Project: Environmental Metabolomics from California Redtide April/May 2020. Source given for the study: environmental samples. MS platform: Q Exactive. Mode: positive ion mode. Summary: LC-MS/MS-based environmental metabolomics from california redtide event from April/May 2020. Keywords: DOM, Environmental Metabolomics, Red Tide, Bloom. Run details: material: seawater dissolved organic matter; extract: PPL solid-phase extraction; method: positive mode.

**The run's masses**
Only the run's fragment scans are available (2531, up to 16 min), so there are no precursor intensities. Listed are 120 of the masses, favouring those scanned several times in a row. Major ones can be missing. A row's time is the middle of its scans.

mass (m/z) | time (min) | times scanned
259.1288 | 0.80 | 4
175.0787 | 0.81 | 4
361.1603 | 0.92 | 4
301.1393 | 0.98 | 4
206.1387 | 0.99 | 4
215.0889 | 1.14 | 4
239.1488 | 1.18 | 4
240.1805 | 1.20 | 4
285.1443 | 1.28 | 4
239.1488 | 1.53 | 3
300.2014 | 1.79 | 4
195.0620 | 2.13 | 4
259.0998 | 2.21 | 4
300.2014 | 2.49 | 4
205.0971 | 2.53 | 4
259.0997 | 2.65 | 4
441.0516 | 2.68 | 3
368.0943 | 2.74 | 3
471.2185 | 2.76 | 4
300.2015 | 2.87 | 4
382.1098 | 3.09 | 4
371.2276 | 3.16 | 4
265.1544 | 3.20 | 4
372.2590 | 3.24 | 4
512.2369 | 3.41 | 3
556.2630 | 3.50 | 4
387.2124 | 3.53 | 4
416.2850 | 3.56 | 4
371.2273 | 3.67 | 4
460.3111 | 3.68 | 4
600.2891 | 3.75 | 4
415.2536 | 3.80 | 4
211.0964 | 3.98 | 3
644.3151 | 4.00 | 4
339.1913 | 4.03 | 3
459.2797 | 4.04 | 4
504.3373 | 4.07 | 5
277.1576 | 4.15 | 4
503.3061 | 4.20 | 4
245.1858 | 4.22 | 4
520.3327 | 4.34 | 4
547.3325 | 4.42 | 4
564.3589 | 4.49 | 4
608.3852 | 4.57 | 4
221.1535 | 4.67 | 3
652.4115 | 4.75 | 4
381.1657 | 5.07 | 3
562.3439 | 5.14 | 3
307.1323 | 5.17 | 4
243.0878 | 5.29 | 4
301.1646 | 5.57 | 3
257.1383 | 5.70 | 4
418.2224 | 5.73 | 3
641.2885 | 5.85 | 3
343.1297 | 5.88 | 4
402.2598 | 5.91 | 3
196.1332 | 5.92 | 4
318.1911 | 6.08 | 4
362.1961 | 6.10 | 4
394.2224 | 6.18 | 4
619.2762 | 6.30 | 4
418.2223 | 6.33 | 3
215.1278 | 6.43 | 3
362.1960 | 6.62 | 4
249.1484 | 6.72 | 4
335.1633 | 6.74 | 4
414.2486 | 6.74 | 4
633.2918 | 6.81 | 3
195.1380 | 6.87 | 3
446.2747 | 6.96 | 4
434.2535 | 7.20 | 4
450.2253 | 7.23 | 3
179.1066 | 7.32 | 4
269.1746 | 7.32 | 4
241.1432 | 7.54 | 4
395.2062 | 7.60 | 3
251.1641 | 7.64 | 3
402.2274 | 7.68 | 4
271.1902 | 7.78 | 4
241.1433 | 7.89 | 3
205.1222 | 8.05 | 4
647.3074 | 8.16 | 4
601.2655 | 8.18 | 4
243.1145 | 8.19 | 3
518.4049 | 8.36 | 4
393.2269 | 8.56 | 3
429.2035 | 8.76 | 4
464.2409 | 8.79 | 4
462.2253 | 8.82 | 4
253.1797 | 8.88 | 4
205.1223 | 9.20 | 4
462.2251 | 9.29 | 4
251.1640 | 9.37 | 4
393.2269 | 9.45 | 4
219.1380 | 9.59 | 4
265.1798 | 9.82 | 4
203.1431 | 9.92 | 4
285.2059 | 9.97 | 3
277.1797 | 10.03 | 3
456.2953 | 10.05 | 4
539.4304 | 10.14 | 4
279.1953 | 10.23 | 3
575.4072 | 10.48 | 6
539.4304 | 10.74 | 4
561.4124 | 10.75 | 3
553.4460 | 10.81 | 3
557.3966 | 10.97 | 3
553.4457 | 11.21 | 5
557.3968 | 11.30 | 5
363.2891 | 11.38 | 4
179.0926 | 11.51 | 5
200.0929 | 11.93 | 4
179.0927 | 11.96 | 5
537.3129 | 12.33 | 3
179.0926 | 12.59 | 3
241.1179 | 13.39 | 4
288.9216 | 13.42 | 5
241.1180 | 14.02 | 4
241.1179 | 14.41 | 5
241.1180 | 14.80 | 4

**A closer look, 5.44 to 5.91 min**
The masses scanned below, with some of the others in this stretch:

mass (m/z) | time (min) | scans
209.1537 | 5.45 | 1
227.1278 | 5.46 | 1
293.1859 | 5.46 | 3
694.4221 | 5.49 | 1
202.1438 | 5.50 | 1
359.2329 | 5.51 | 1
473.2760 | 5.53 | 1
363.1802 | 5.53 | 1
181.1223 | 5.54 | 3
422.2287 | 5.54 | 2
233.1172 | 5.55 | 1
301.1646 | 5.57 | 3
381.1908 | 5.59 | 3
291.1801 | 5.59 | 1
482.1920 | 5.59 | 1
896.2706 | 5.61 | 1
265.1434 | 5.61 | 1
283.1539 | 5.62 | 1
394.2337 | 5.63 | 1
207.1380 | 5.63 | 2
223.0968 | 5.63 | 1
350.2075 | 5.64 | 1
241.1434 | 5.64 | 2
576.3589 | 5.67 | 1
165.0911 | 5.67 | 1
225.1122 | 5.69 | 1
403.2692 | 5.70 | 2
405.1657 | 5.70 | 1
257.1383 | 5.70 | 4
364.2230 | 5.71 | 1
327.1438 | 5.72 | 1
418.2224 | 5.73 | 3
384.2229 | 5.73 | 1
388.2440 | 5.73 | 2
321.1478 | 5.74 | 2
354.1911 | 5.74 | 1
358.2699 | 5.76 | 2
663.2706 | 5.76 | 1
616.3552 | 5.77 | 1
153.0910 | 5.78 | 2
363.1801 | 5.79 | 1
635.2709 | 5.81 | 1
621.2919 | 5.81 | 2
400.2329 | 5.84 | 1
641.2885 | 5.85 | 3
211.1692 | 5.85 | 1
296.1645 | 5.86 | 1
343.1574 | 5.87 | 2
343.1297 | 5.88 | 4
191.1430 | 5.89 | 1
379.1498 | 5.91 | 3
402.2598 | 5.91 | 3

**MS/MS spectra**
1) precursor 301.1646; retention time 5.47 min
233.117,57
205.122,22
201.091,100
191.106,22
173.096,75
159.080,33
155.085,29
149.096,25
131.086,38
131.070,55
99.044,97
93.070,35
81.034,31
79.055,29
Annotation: Likely formula C15H24O6 ([M+H]+, ion C15H25O6+). Confidence 0.77.
Peak assignments:
79.055 C6H7+
81.034 C5H5O+
93.070 C7H9+
99.044 C5H7O2+
131.070 C6H11O3+
131.086 C10H11+
149.096 C10H13O+
155.085 C12H11+
159.080 C11H11O+
173.096 C12H13O+
191.106 C12H15O2+
201.091 C13H13O2+
205.122 C13H17O2+
233.117 C14H17O3+

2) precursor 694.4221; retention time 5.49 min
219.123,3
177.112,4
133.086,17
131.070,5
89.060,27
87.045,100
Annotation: Likely formula C30H60O16 ([M+NH4]+, ion C30H64NO16+). Confidence 0.98.
Peak assignments:
87.045 C4H7O2+
89.060 C4H9O2+
131.070 C6H11O3+
Possible structures for C30H60O16 [M+NH4]+ (probability):
CC(=O)OCCOCCOCCOCCOCCOCCOCCOCCOCCOCCOCCOCCOCCOCCO (in silico) 0.18
not listed 0.82

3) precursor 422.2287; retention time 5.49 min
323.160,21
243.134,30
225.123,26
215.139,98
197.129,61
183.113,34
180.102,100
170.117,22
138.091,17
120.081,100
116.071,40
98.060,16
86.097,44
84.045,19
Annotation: Likely formula C21H31N3O6 ([M+H]+, ion C21H32N3O6+). Confidence 0.99.
Peak assignments:
84.045 C4H6NO+
86.097 C5H12N+
98.060 C5H8NO+
116.071 C5H10NO2+
120.081 C8H10N+
138.091 C8H12NO+
170.117 C9H16NO2+
180.102 C10H14NO2+
183.113 C9H15N2O2+
197.129 C10H17N2O2+
215.139 C10H19N2O3+
225.123 C11H17N2O3+
243.134 C11H19N2O4+
323.160 C16H23N2O5+

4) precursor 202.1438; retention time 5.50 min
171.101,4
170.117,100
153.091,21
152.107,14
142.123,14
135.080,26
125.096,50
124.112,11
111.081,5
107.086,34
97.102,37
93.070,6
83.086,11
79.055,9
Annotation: Likely formula C10H19NO3 ([M+H]+, ion C10H20NO3+). Confidence 0.99. Likely class: Fatty Acyls.
Peak assignments:
79.055 C6H7+
83.086 C6H11+
93.070 C7H9+
97.102 C7H13+
107.086 C8H11+
111.081 C7H11O+
124.112 C8H14N+
125.096 C8H13O+
135.080 C9H11O+
142.123 C8H16NO+
152.107 C9H14NO+
153.091 C9H13O2+
170.117 C9H16NO2+
171.101 C9H15O3+
Possible structures for C10H19NO3 [M+H]+ (probability):
methyl 9-amino-9-oxononanoate, COC(=O)CCCCCCCC(N)=O 0.42
10-amino-10-oxodecanoic acid, NC(=O)CCCCCCCCC(=O)O 0.03
8-amino-3,6-dimethyl-8-oxooctanoic acid, CC(CCC(C)CC(=O)O)CC(N)=O 0.03
not listed 0.52

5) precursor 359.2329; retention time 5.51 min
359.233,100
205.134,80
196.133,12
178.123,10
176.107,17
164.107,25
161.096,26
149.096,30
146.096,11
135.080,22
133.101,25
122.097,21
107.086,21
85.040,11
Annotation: Ion formula C21H31N2O3+; adduct and structure open. Confidence 0.93.
Peak assignments:
85.040 C3H5N2O+
107.086 C8H11+
122.097 C8H12N+
135.080 C9H11O+
146.096 C10H12N+
149.096 C10H13O+
161.096 C11H13O+
164.107 C10H14NO+
176.107 C11H14NO+
178.123 C11H16NO+
196.133 C11H18NO2+
205.134 C12H17N2O+
359.233 C21H31N2O3+ precursor

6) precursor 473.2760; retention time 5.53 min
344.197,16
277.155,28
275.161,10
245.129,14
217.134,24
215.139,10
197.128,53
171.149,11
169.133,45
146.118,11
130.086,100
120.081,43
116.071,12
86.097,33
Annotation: Formula candidates: C25H37N4O5+ 0.09. Fragments with one fitting formula: 171.149 C9H19N2O+, 169.133 C9H17N2O+, 146.118 C7H16NO2+, 130.086 C6H12NO2+, 120.081 C8H10N+, 116.071 C5H10NO2+, 86.097 C5H12N+.

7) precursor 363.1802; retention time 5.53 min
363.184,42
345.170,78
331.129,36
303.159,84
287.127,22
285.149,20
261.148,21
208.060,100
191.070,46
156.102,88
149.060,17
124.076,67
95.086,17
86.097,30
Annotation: Precursor loses H2O to 345.170, C2H4O2 to 303.159. Fragments with one fitting formula: 156.102 C8H14NO2+, 124.076 C7H10NO+, 95.086 C7H11+, 86.097 C5H12N+.

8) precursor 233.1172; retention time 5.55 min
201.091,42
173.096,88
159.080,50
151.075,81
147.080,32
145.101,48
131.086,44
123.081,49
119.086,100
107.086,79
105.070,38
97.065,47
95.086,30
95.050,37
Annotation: Ion formula C14H17O3+; adduct and structure open. Confidence 0.99.
Peak assignments:
95.050 C6H7O+
95.086 C7H11+
97.065 C6H9O+
105.070 C8H9+
107.086 C8H11+
119.086 C9H11+
131.086 C10H11+
147.080 C10H11O+
151.075 C9H11O2+
159.080 C11H11O+
173.096 C12H13O+
201.091 C13H13O2+

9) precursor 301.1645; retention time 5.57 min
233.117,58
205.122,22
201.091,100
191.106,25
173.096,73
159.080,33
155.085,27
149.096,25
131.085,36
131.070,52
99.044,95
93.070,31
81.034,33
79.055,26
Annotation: Likely formula C15H24O6 ([M+H]+, ion C15H25O6+). Confidence 0.77.
Peak assignments:
79.055 C6H7+
81.034 C5H5O+
93.070 C7H9+
99.044 C5H7O2+
131.070 C6H11O3+
131.085 C10H11+
149.096 C10H13O+
155.085 C12H11+
159.080 C11H11O+
173.096 C12H13O+
191.106 C12H15O2+
201.091 C13H13O2+
205.122 C13H17O2+
233.117 C14H17O3+

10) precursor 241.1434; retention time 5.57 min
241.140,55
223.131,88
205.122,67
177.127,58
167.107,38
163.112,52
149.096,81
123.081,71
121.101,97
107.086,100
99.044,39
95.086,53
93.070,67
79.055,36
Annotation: Precursor loses 2 H2O to 205.122, CH2O2 + H2O to 177.127, C6H10O4 to 95.086. Fragments with one fitting formula: 163.112 C11H15O+, 149.096 C10H13O+, 107.086 C8H11+, 99.044 C5H7O2+, 95.086 C7H11+, 93.070 C7H9+.

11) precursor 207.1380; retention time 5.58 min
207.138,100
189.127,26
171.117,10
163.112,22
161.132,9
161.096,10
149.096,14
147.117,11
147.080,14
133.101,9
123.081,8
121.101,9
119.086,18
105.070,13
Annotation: Ion formula C13H19O2+; adduct and structure open. Confidence 1.00.
Peak assignments:
105.070 C8H9+
119.086 C9H11+
147.080 C10H11O+
147.117 C11H15+
149.096 C10H13O+
161.096 C11H13O+
161.132 C12H17+
163.112 C11H15O+
171.117 C13H15+
189.127 C13H17O+
207.138 C13H19O2+ precursor

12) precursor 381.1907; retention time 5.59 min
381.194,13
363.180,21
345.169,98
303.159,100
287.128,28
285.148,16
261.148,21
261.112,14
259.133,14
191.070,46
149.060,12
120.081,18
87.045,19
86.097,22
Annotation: Level 4: C20H29O7+.
Peak assignments:
87.045 C4H7O2+
149.060 C9H9O2+
191.070 C11H11O3+
259.133 C16H19O3+
261.112 C15H17O4+
261.148 C16H21O3+
285.148 C18H21O3+
287.128 C17H19O4+
303.159 C18H23O4+
345.169 C20H25O5+
363.180 C20H27O6+
381.194 C20H29O7+ precursor

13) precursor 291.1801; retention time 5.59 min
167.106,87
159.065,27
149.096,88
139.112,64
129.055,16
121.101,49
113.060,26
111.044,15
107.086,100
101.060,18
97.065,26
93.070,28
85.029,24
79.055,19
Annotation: Likely formula C14H26O6 ([M+H]+, ion C14H27O6+). Confidence 0.88.
Peak assignments:
79.055 C6H7+
85.029 C4H5O2+
93.070 C7H9+
97.065 C6H9O+
101.060 C5H9O2+
107.086 C8H11+
111.044 C6H7O2+
113.060 C6H9O2+
129.055 C6H9O3+
139.112 C9H15O+
149.096 C10H13O+
159.065 C7H11O4+

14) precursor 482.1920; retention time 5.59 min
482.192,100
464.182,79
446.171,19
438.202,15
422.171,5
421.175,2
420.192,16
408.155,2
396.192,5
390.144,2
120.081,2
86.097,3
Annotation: Likely formula C25H27N3O7 ([M+H]+, ion C25H28N3O7+). Confidence 0.74.
Peak assignments:
86.097 C5H12N+
396.192 C22H26N3O4+
420.192 C24H26N3O4+
422.171 C23H24N3O5+
438.202 C24H28N3O5+
446.171 C25H24N3O5+
464.182 C25H26N3O6+
482.192 C25H28N3O7+ precursor

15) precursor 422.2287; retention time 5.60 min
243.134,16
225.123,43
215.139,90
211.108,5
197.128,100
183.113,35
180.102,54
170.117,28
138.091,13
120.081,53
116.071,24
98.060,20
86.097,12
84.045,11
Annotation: Likely formula C21H31N3O6 ([M+H]+, ion C21H32N3O6+). Confidence 0.98.
Peak assignments:
84.045 C4H6NO+
86.097 C5H12N+
98.060 C5H8NO+
116.071 C5H10NO2+
120.081 C8H10N+
138.091 C8H12NO+
170.117 C9H16NO2+
180.102 C10H14NO2+
183.113 C9H15N2O2+
197.128 C10H17N2O2+
211.108 C10H15N2O3+
215.139 C10H19N2O3+
225.123 C11H17N2O3+
243.134 C11H19N2O4+

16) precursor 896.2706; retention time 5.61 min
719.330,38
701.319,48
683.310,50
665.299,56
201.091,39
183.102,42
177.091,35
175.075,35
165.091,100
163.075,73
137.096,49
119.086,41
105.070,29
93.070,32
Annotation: Fragments with one fitting formula: 137.096 C9H13O+, 119.086 C9H11+, 105.070 C8H9+, 93.070 C7H9+.

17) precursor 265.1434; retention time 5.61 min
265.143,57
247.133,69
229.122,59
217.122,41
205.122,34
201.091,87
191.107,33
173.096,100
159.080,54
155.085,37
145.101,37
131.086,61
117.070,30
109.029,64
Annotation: Comes out with scan 1, and the two masses fit one molecule, C15H24O6, as [M+H]+ there and [M+H-2H2O]+ here. That would make the ion C15H21O4+.
Peak assignments:
109.029 C6H5O2+
117.070 C9H9+
131.086 C10H11+
155.085 C12H11+
159.080 C11H11O+
173.096 C12H13O+
191.107 C12H15O2+
201.091 C13H13O2+
205.122 C13H17O2+
217.122 C14H17O2+
229.122 C15H17O2+
247.133 C15H19O3+
265.143 C15H21O4+ precursor

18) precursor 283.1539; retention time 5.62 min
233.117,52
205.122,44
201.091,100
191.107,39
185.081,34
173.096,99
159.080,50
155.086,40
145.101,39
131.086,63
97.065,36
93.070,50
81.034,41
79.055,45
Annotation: Ion formula C15H23O5+; adduct and structure open. Confidence 1.00.
Peak assignments:
79.055 C6H7+
81.034 C5H5O+
93.070 C7H9+
97.065 C6H9O+
131.086 C10H11+
155.086 C12H11+
173.096 C12H13O+
185.081 C9H13O4+
191.107 C12H15O2+
201.091 C13H13O2+
205.122 C13H17O2+
233.117 C14H17O3+

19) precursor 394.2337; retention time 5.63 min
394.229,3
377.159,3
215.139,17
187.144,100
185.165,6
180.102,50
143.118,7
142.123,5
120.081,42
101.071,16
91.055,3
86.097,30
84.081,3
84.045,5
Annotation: Likely formula C20H31N3O5 ([M+H]+, ion C20H32N3O5+). Confidence 0.99.
Peak assignments:
84.045 C4H6NO+
86.097 C5H12N+
101.071 C4H9N2O+
120.081 C8H10N+
142.123 C8H16NO+
143.118 C7H15N2O+
180.102 C10H14NO2+
185.165 C10H21N2O+
187.144 C9H19N2O2+
215.139 C10H19N2O3+
Possible structures for C20H31N3O5 [M+H]+ (probability):
COC(=O)C(Cc1ccccc1)NC(=O)C(CC(C)C)NC(=O)C(N)C(C)O (in silico) 0.12
CCC(C)C(NC(=O)C(N)C(C)O)C(=O)NC(Cc1ccccc1)C(=O)OC (in silico) 0.05
not listed 0.83

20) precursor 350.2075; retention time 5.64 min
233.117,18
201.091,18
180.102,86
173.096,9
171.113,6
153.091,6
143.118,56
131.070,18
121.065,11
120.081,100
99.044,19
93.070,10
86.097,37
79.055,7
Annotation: Likely formula C18H27N3O4 ([M+H]+, ion C18H28N3O4+). Confidence 0.97.
Peak assignments:
79.055 C6H7+
86.097 C5H12N+
93.070 C7H9+
99.044 C5H7O2+
120.081 C8H10N+
121.065 C8H9O+
131.070 C6H11O3+
143.118 C7H15N2O+
153.091 C9H13O2+
171.113 C8H15N2O2+
173.096 C12H13O+
180.102 C10H14NO2+
201.091 C13H13O2+
233.117 C14H17O3+

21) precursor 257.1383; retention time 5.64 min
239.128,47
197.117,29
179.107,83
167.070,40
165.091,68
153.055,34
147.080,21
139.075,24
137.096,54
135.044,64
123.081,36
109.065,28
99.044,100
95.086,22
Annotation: Likely formula C13H20O5 ([M+H]+, ion C13H21O5+). Confidence 0.85.
Peak assignments:
95.086 C7H11+
99.044 C5H7O2+
109.065 C7H9O+
135.044 C8H7O2+
137.096 C9H13O+
139.075 C8H11O2+
147.080 C10H11O+
153.055 C8H9O3+
165.091 C10H13O2+
167.070 C9H11O3+
179.107 C11H15O2+
197.117 C11H17O3+
239.128 C13H19O4+

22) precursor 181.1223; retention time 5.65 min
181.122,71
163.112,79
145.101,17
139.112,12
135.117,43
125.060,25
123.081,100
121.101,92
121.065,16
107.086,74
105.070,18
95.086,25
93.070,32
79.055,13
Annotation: Ion formula C11H17O2+; adduct and structure open. Confidence 1.00.
Peak assignments:
79.055 C6H7+
93.070 C7H9+
95.086 C7H11+
105.070 C8H9+
107.086 C8H11+
121.065 C8H9O+
125.060 C7H9O2+
135.117 C10H15+
139.112 C9H15O+
163.112 C11H15O+
181.122 C11H17O2+ precursor

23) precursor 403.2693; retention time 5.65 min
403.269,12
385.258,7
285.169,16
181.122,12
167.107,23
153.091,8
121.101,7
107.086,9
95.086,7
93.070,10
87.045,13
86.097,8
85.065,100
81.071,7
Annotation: C21H39O7+ fits the precursor's mass; [M+H]+ of C21H38O7. Structure not assigned.
Peak assignments:
81.071 C6H9+
85.065 C5H9O+
87.045 C4H7O2+
93.070 C7H9+
95.086 C7H11+
107.086 C8H11+
153.091 C9H13O2+
167.107 C10H15O2+
181.122 C11H17O2+
285.169 C15H25O5+
403.269 C21H39O7+ precursor

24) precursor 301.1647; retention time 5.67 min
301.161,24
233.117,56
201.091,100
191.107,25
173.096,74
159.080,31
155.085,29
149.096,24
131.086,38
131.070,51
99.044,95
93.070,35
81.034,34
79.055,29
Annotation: Likely formula C15H24O6 ([M+H]+, ion C15H25O6+). Confidence 0.77.
Peak assignments:
79.055 C6H7+
81.034 C5H5O+
93.070 C7H9+
99.044 C5H7O2+
131.070 C6H11O3+
131.086 C10H11+
149.096 C10H13O+
155.085 C12H11+
159.080 C11H11O+
173.096 C12H13O+
191.107 C12H15O2+
201.091 C13H13O2+
233.117 C14H17O3+

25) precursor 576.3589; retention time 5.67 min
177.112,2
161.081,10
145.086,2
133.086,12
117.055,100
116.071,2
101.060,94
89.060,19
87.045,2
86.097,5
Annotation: Likely formula C25H50O13 ([M+NH4]+, ion C25H54NO13+). Confidence 0.98.
Peak assignments:
89.060 C4H9O2+
101.060 C5H9O2+
117.055 C5H9O3+
161.081 C7H13O4+
Possible structures for C25H50O13 [M+NH4]+ (probability):
CCOC(=O)CCOCCOCCOCCOCCOCCOCCOCCOCCOCCOCCO 0.46
CCOCCOCCOCCOCCOCCOCCOCCOCCOCCOCCOCC(=O)OC 0.11
not listed 0.43

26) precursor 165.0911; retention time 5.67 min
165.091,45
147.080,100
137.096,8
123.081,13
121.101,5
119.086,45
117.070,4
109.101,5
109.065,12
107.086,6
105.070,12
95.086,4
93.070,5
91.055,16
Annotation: Ion formula C10H13O2+; adduct and structure open. Confidence 1.00.
Peak assignments:
91.055 C7H7+
93.070 C7H9+
95.086 C7H11+
105.070 C8H9+
107.086 C8H11+
109.065 C7H9O+
109.101 C8H13+
117.070 C9H9+
119.086 C9H11+
137.096 C9H13O+
147.080 C10H11O+
165.091 C10H13O2+ precursor

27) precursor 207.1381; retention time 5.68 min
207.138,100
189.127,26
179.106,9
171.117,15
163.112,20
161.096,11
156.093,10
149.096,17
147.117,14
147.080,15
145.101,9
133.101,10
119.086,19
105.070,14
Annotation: Ion formula C13H19O2+; adduct and structure open. Confidence 1.00.
Peak assignments:
105.070 C8H9+
119.086 C9H11+
147.080 C10H11O+
147.117 C11H15+
149.096 C10H13O+
156.093 C12H12+•
161.096 C11H13O+
163.112 C11H15O+
171.117 C13H15+
179.106 C11H15O2+
189.127 C13H17O+
207.138 C13H19O2+ precursor

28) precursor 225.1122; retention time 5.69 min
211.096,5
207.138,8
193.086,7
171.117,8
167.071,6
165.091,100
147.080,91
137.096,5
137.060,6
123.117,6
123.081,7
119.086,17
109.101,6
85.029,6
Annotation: Likely formula C12H16O4 ([M+H]+, ion C12H17O4+). Confidence 0.93.
Peak assignments:
85.029 C4H5O2+
109.101 C8H13+
119.086 C9H11+
123.117 C9H15+
137.060 C8H9O2+
137.096 C9H13O+
147.080 C10H11O+
165.091 C10H13O2+
167.071 C9H11O3+
193.086 C11H13O3+
211.096 C11H15O4+

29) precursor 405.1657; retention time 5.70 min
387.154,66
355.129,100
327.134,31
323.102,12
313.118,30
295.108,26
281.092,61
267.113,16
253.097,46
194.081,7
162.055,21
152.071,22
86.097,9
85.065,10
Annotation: Fragments with one fitting formula: 152.071 C8H10NO2+, 86.097 C5H12N+, 85.065 C5H9O+.

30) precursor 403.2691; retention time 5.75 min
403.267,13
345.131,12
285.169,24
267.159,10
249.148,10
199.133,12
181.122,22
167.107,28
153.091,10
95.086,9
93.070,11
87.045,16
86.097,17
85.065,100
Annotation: Fragments with one fitting formula: 95.086 C7H11+, 93.070 C7H9+, 87.045 C4H7O2+, 86.097 C5H12N+, 85.065 C5H9O+.

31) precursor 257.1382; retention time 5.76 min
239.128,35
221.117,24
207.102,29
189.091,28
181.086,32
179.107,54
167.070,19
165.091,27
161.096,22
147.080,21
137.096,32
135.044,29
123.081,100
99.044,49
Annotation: Ion formula C13H21O5+; adduct and structure open. Confidence 1.00.
Peak assignments:
99.044 C5H7O2+
135.044 C8H7O2+
137.096 C9H13O+
147.080 C10H11O+
161.096 C11H13O+
165.091 C10H13O2+
167.070 C9H11O3+
179.107 C11H15O2+
181.086 C10H13O3+
189.091 C12H13O2+
207.102 C12H15O3+
221.117 C13H17O3+
239.128 C13H19O4+

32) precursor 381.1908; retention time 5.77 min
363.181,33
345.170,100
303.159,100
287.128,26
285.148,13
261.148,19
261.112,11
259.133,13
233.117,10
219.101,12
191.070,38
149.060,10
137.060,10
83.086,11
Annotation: Likely formula C20H28O7 ([M+H]+, ion C20H29O7+). Confidence 0.96.
Peak assignments:
83.086 C6H11+
137.060 C8H9O2+
149.060 C9H9O2+
191.070 C11H11O3+
219.101 C13H15O3+
233.117 C14H17O3+
259.133 C16H19O3+
261.112 C15H17O4+
261.148 C16H21O3+
285.148 C18H21O3+
287.128 C17H19O4+
303.159 C18H23O4+
345.170 C20H25O5+
363.181 C20H27O6+

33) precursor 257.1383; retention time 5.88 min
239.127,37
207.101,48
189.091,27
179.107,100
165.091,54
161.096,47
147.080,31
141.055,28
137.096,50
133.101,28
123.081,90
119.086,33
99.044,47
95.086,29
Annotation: Ion formula C13H21O5+; adduct and structure open. Confidence 1.00.
Peak assignments:
95.086 C7H11+
99.044 C5H7O2+
119.086 C9H11+
137.096 C9H13O+
141.055 C7H9O3+
147.080 C10H11O+
161.096 C11H13O+
165.091 C10H13O2+
179.107 C11H15O2+
189.091 C12H13O2+
207.101 C12H15O3+
239.127 C13H19O4+

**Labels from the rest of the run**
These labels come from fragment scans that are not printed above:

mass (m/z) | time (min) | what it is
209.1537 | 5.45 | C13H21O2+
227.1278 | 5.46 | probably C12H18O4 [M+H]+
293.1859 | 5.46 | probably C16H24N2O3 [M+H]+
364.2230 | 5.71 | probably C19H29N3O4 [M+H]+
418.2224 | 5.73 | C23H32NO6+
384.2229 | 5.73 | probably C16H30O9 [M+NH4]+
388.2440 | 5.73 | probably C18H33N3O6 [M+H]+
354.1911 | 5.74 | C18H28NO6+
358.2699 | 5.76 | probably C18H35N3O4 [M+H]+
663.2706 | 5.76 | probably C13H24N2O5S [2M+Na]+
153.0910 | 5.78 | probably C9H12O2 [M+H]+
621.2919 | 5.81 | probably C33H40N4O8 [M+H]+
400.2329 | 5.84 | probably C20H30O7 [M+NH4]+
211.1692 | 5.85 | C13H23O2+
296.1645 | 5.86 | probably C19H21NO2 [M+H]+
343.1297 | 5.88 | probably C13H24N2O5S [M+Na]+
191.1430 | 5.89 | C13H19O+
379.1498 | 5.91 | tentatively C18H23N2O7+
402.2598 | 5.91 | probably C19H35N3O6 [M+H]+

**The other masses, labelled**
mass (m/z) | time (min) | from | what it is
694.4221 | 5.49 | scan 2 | probably C30H60O16 [M+NH4]+, in a PEG-type series, so probably a contaminant
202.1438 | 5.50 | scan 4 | probably C10H19NO3 [M+H]+
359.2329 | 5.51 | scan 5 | C21H31N2O3+
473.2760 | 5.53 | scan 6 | unassigned
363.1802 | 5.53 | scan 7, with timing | probably [M+H-H2O]+ of the molecule that gives 381.1908 (C20H28O7)
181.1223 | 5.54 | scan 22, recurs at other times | C11H17O2+ (perhaps background, or a peak's tail)
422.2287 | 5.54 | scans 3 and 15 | probably C21H31N3O6 [M+H]+
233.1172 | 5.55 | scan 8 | C14H17O3+
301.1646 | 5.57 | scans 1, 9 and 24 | probably C15H24O6 [M+H]+
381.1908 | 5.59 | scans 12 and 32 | probably C20H28O7 [M+H]+
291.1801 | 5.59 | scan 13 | probably C14H26O6 [M+H]+
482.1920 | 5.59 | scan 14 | probably C25H27N3O7 [M+H]+
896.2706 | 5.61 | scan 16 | unassigned
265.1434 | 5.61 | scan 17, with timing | probably [M+H-2H2O]+ of the molecule that gives 301.1646 (C15H24O6)
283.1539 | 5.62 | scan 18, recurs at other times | C15H23O5+ (perhaps background, or a peak's tail)
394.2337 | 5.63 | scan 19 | probably C20H31N3O5 [M+H]+
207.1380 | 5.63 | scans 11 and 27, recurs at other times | C13H19O2+ (perhaps background, or a peak's tail)
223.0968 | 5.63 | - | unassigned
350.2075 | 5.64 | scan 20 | probably C18H27N3O4 [M+H]+
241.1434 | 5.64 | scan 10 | unassigned
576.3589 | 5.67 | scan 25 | probably C25H50O13 [M+NH4]+
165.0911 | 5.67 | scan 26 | C10H13O2+
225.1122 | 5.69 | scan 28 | probably C12H16O4 [M+H]+
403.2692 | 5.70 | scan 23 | probably C21H38O7 [M+H]+
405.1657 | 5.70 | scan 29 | unassigned
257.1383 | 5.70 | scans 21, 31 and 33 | probably C13H20O5 [M+H]+
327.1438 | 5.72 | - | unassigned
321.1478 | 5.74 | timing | probably [M+H]+ of the molecule that gives 663.2706 (C13H24N2O5S)
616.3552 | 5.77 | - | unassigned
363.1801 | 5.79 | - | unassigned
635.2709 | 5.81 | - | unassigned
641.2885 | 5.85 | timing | probably [2M+H]+ of the molecule that gives 663.2706 (C13H24N2O5S)
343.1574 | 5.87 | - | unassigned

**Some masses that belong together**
- At 5.57 min, 2 masses probably come from one molecule, C15H24O6: 301.1646 [M+H]+ and 265.1434 [M+H-2H2O]+.
- At 5.59 min, 2 masses probably come from one molecule, C20H28O7: 381.1908 [M+H]+ and 363.1802 [M+H-H2O]+.
- At 5.76 min, 3 masses probably come from one molecule, C13H24N2O5S: 663.2706 [2M+Na]+, 321.1478 [M+H]+ and 641.2885 [2M+H]+.